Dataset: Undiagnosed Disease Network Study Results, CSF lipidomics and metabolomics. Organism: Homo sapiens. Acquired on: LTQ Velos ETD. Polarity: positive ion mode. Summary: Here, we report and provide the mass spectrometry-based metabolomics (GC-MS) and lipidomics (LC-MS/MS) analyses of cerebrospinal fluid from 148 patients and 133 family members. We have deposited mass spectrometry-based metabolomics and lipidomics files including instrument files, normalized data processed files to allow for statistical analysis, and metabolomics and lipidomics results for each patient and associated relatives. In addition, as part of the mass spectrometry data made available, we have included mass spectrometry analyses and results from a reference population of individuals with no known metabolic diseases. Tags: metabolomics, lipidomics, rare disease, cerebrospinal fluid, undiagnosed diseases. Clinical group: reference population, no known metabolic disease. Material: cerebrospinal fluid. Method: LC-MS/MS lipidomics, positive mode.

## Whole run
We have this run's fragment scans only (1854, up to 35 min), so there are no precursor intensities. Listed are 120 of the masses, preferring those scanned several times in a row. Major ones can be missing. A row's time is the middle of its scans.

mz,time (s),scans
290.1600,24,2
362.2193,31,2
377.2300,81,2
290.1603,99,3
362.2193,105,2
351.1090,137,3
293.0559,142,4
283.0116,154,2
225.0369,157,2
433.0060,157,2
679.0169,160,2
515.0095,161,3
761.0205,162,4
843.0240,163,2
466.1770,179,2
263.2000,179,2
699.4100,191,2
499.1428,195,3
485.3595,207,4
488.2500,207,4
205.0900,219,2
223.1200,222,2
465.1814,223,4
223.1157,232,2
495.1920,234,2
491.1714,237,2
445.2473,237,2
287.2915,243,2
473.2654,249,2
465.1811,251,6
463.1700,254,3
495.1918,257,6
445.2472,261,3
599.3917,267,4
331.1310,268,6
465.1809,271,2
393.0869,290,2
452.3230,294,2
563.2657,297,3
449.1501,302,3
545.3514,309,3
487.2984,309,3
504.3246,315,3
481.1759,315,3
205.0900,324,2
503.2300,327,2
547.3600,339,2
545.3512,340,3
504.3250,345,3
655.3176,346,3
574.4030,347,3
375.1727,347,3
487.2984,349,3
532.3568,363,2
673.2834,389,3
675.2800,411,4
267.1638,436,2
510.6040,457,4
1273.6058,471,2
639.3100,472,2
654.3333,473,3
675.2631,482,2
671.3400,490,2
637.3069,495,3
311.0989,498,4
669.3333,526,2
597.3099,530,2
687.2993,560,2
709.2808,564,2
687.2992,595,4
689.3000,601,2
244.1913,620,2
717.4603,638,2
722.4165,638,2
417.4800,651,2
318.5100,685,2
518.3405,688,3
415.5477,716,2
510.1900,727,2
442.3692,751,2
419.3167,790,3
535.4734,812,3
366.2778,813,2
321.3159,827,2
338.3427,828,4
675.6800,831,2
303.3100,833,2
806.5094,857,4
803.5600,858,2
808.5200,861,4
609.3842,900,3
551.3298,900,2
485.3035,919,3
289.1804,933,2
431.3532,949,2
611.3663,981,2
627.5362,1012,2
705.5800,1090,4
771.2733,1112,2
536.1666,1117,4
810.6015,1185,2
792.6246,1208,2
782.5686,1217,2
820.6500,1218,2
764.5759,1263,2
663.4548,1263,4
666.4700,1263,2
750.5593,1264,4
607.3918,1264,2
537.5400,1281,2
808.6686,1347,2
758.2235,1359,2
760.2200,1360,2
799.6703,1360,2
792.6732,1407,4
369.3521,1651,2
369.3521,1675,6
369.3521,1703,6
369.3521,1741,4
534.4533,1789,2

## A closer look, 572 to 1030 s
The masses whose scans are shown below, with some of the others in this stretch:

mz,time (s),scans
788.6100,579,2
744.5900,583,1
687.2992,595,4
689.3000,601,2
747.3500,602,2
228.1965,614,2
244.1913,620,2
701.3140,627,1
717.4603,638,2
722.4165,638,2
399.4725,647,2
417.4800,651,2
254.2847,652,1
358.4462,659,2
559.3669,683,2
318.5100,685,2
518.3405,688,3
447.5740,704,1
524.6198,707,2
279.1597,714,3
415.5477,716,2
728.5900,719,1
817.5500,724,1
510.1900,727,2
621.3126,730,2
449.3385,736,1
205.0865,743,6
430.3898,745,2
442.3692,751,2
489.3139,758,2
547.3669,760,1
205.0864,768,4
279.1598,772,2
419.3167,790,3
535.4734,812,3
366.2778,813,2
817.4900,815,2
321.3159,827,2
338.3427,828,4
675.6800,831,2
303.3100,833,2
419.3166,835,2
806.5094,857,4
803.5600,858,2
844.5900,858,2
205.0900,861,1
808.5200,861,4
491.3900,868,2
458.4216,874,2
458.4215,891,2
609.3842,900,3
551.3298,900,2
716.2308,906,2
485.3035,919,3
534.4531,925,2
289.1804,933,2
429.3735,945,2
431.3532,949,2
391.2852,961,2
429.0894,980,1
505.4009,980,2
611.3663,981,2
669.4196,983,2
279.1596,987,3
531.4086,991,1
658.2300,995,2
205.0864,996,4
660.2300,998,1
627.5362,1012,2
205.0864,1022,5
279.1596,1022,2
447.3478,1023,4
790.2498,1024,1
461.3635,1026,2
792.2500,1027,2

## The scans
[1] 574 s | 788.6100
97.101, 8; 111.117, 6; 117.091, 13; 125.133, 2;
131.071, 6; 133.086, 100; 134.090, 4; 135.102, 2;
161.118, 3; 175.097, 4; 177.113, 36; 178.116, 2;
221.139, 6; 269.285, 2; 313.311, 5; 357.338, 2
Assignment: Tentatively CCCCCCCCCCCCCCCCOCCOCCOCCOCCOCCOCCOCCOCCOCCOCCOCCOCCO or a related isomer (C40H82O13, [M+NH4]+). Class: Organooxygen compounds.
Fragment ions: 97.101: C7H13+ | 111.117: C8H15+ | 117.091: C6H13O2+ | 131.071: C6H11O3+ | 133.086: C6H13O3+ | 175.097: C8H15O4+ | 177.113: C8H17O4+ | 221.139: C10H21O5+ | 313.311: C20H41O2+

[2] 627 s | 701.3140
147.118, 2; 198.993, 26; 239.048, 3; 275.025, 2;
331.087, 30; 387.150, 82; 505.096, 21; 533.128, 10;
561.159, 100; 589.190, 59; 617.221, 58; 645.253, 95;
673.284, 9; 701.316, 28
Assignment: Candidate ion formulas, none certain: C35H50NaO13+, score 0.13.

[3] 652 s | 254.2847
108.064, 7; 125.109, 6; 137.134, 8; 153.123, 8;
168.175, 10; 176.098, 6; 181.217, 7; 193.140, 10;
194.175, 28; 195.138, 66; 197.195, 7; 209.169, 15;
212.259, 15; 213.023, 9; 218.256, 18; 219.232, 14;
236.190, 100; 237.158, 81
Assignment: Ion formula probably C17H36N+. Much of the strong signal is not assigned to this ion.

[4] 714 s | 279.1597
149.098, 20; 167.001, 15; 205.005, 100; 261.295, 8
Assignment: The ion is C16H23O4+. This scan alone may not settle the call. Much of the strong signal is not assigned to this ion.

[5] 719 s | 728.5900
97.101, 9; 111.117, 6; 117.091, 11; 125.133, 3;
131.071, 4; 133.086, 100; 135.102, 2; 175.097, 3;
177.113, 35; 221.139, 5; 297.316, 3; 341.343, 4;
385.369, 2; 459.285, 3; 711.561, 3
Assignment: Tentatively CCCCCCCCCCCCCCCCCCOCCOCCOCCOCCOCCOCCOCCOCCOCCOCCO or a related isomer (C38H78O11, [M+NH4]+). Class: Organooxygen compounds.
Fragment ions: 97.101: C7H13+ | 111.117: C8H15+ | 117.091: C6H13O2+ | 341.343: C22H45O2+

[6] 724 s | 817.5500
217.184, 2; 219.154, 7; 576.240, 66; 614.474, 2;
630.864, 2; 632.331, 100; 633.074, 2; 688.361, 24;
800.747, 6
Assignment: Ion formula probably C48H73N4O7+. This scan alone may not settle the call.

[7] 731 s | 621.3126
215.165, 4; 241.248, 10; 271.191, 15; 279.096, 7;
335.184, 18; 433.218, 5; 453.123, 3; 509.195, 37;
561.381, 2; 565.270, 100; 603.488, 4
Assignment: The ion is C33H51O7P2+. This scan alone may not settle the call. Much of the strong signal is not assigned to this ion.

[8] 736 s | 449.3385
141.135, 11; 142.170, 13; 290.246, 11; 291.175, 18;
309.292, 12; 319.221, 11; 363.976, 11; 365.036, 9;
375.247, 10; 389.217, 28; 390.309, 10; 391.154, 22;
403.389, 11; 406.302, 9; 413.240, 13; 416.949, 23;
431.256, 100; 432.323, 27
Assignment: Ion formula probably C26H45N2O4+. This scan alone may not settle the call. Much of the strong signal is not assigned to this ion.

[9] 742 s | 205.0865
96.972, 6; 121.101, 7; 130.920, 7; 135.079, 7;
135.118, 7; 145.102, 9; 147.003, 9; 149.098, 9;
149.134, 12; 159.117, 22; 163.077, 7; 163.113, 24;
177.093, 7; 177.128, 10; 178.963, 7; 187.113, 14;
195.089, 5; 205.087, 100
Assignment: Ion formula probably C12H13O3+. This scan alone may not settle the call.

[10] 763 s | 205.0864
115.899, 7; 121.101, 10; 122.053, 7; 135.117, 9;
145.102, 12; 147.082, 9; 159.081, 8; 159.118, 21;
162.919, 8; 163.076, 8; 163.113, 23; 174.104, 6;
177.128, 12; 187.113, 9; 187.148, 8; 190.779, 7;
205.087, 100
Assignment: Ion formula probably C12H13O3+. This scan alone may not settle the call.

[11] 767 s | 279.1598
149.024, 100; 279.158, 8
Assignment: Tentatively Dibutyl phthalate, CCCCOC(=O)c1ccccc1C(=O)OCCCC or a related isomer (C16H22O4, [M+H]+). Class: Benzene and substituted derivatives.
Fragment ions: 149.024: C8H5O3+ | 279.158: precursor

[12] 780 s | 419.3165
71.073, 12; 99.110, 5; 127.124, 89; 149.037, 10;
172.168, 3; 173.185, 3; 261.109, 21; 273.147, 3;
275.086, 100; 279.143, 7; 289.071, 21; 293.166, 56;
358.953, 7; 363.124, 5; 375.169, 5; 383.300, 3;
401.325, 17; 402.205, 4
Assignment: Ion formula probably C26H43O4+. This scan alone may not settle the call. Much of the strong signal is not assigned to this ion.

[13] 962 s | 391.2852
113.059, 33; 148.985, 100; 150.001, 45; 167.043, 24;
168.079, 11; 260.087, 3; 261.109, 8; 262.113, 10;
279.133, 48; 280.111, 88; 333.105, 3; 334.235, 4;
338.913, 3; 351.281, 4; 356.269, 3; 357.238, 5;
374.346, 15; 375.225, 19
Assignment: Ion formula probably C24H39O4+. Much of the strong signal is not assigned to this ion.

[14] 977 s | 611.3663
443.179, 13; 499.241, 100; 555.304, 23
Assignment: Ion formula probably C40H52O3P+. Class: Benzene and substituted derivatives.
Fragment ions: 443.179: C28H28O3P+ | 499.241: C32H36O3P+ | 555.304: C36H44O3P+ loss of C4H8
Candidates for C40H51O3P [M+H]+, with the chance of each: CC(C)(C)c1ccc(OP(Oc2ccc(-c3ccccc3)cc2)Oc2ccc(C(C)(C)C)cc2C(C)(C)C)c(C(C)(C)C)c1 (in silico) 10% | none of these 90%

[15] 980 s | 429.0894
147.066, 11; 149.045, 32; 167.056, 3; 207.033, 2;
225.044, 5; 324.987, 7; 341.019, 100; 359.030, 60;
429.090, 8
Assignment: Likely siloxane background ion.

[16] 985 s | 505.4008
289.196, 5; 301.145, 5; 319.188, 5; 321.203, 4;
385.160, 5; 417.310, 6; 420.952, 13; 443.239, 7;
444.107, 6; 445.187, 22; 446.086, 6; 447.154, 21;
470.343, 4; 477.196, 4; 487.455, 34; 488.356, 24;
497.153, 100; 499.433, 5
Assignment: Ion formula probably C30H53N2O4+. This scan alone may not settle the call. Much of the strong signal is not assigned to this ion.

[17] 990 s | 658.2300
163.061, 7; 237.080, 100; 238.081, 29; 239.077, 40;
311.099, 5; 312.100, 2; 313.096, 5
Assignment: Candidate ion formulas, none certain: C37H40NO6S2+, score 0.39.

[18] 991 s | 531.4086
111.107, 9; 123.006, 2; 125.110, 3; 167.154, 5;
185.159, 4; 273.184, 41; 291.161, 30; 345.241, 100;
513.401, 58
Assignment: Ion formula probably C30H59O5S+. This scan alone may not settle the call.

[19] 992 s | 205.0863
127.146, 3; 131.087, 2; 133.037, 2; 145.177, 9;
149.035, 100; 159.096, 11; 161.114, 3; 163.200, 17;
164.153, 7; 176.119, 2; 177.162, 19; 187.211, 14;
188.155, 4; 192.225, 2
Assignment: The ion is C12H13O3+. This scan alone may not settle the call. Much of the strong signal is not assigned to this ion.

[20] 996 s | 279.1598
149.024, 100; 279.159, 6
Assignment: Likely formula C16H22O4 ([M+H]+, ion C16H23O4+). Class: Benzene and substituted derivatives.
Fragment ions: 149.024: C8H5O3+ | 279.159: precursor

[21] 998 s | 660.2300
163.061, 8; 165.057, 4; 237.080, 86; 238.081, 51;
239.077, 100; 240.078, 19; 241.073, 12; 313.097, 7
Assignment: Candidate ion formulas, none certain: C33H42NO9S2+, score 0.22.

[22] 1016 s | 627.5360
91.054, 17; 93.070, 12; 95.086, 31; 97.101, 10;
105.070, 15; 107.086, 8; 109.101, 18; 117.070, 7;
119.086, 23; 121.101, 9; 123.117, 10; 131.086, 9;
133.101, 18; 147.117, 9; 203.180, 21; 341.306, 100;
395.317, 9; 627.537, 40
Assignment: Ion formula probably C41H71O4+.
Fragment ions: 91.054: C7H7+ | 93.070: C7H9+ | 95.086: C7H11+ | 97.101: C7H13+ | 105.070: C8H9+ | 107.086: C8H11+ | 109.101: C8H13+ | 117.070: C9H9+ | 119.086: C9H11+ | 121.101: C9H13+ | 123.117: C9H15+ | 131.086: C10H11+ | 133.101: C10H13+ | 147.117: C11H15+ | 203.180: C15H23+ | 341.306: C21H41O3+ | 395.317: C24H43O4+ | 627.537: precursor

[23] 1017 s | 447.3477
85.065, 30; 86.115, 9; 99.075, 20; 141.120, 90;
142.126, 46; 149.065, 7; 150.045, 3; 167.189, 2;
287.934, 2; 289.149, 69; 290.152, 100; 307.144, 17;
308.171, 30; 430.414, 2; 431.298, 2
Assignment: The ion is C28H47O4+. Much of the strong signal is not assigned to this ion.

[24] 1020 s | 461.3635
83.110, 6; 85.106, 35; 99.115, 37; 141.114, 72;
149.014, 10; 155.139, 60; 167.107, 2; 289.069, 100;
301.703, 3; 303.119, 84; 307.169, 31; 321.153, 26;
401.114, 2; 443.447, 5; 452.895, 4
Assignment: Ion formula probably C29H49O4+. This scan alone may not settle the call. Much of the strong signal is not assigned to this ion.

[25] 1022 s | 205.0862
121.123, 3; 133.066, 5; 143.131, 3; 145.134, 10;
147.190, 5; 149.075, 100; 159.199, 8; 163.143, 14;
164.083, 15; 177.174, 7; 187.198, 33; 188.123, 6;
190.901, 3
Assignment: Ion formula probably C12H13O3+. This scan alone may not settle the call. Much of the strong signal is not assigned to this ion.

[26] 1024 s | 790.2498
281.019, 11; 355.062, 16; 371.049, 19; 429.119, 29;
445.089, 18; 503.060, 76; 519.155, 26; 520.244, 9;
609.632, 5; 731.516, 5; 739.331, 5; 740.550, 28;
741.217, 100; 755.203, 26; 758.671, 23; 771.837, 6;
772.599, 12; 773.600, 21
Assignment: Likely siloxane background ion. This scan alone may not settle the call.

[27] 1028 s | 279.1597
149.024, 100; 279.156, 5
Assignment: Likely formula C16H22O4 ([M+H]+, ion C16H23O4+).
Fragment ions: 149.024: C8H5O3+
Candidates for C16H22O4 [M+H]+, with the chance of each: Dibutyl phthalate, CCCCOC(=O)c1ccccc1C(=O)OCCCC 34% | Diisobutyl phthalate, CC(C)COC(=O)c1ccccc1C(=O)OCC(C)C 5% | Octyl hydrogen phthalate, CCCCCCCCOC(=O)c1ccccc1C(=O)O 5% | none of these 56%

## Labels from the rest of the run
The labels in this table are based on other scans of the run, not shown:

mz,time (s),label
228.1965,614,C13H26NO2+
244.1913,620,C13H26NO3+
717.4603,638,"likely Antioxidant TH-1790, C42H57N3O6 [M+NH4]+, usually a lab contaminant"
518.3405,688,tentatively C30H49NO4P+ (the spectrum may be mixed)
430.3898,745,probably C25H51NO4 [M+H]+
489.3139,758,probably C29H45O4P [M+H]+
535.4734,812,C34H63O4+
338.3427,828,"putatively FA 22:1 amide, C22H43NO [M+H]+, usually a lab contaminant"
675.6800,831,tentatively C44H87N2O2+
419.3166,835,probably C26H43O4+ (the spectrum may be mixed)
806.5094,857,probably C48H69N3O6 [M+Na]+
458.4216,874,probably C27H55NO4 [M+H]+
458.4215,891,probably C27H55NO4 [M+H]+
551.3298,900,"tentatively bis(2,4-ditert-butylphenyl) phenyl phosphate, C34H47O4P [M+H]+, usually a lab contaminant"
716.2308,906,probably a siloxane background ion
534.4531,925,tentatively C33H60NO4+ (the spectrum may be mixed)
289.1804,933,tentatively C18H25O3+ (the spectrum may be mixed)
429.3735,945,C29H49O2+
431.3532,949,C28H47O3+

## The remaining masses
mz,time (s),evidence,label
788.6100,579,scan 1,"tentatively CCCCCCCCCCCCCCCCOCCOCCOCCOCCOCCOCCOCCOCCOCCOCCOCCOCCO or an isomer, C40H82O13 [M+NH4]+, usually a lab contaminant"
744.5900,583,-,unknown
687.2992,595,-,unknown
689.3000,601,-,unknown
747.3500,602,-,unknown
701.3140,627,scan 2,unknown
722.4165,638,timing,"probably [M+Na]+ of the molecule that gives 717.4603 (likely Antioxidant TH-1790), usually a lab contaminant"
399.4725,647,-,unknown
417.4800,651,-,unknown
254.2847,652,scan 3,tentatively C17H36N+ (the spectrum may be mixed)
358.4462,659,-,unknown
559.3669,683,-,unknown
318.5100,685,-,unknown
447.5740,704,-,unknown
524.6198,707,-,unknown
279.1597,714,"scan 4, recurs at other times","probably C16H23O4+ (the spectrum may be mixed) (perhaps background, or a peak's tail)"
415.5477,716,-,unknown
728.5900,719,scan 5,"tentatively CCCCCCCCCCCCCCCCCCOCCOCCOCCOCCOCCOCCOCCOCCOCCOCCO or an isomer, C38H78O11 [M+NH4]+, usually a lab contaminant"
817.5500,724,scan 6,tentatively C48H73N4O7+
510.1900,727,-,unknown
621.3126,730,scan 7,probably C33H51O7P2+ (the spectrum may be mixed)
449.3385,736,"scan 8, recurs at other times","tentatively C26H45N2O4+ (the spectrum may be mixed) (perhaps background, or a peak's tail)"
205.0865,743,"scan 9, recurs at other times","tentatively C12H13O3+ (perhaps background, or a peak's tail)"
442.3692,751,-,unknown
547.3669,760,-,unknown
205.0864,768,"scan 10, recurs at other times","tentatively C12H13O3+ (perhaps background, or a peak's tail)"
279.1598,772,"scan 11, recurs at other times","tentatively Dibutyl phthalate or an isomer, C16H22O4 [M+H]+, usually a lab contaminant (perhaps background, or a peak's tail)"
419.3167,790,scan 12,tentatively C26H43O4+ (the spectrum may be mixed)
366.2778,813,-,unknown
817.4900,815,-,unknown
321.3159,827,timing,"probably [M+H-NH3]+ of the molecule that gives 338.3427 (putatively FA 22:1 amide), usually a lab contaminant"
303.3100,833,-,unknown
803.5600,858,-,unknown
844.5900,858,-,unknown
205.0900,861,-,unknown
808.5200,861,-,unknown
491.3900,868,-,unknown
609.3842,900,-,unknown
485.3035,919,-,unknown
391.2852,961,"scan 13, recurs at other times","tentatively C24H39O4+ (the spectrum may be mixed) (perhaps background, or a peak's tail)"
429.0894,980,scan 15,probably a siloxane background ion
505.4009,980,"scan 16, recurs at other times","tentatively C30H53N2O4+ (the spectrum may be mixed) (perhaps background, or a peak's tail)"
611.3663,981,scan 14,tentatively C40H52O3P+
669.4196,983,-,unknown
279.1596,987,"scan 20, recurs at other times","probably C16H22O4 [M+H]+ (perhaps background, or a peak's tail)"
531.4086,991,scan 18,tentatively C30H59O5S+
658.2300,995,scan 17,unknown
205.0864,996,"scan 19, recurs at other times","probably C12H13O3+ (the spectrum may be mixed) (perhaps background, or a peak's tail)"
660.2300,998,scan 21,unknown
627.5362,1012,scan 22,tentatively C41H71O4+
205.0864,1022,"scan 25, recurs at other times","tentatively C12H13O3+ (the spectrum may be mixed) (perhaps background, or a peak's tail)"
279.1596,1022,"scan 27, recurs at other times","probably C16H22O4 [M+H]+ (perhaps background, or a peak's tail)"
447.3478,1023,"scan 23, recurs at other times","probably C28H47O4+ (the spectrum may be mixed) (perhaps background, or a peak's tail)"
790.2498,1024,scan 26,probably a siloxane background ion
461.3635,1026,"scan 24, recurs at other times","tentatively C29H49O4+ (the spectrum may be mixed) (perhaps background, or a peak's tail)"
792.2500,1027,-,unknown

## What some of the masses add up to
- At 638 s, 2 masses probably come from one molecule, likely Antioxidant TH-1790 (C42H57N3O6), usually a lab contaminant: 717.4603 [M+NH4]+ and 722.4165 [M+Na]+.
- At 828 s, 2 masses probably come from one molecule, putatively FA 22:1 amide (C22H43NO), usually a lab contaminant: 338.3427 [M+H]+ and 321.3159 [M+H-NH3]+.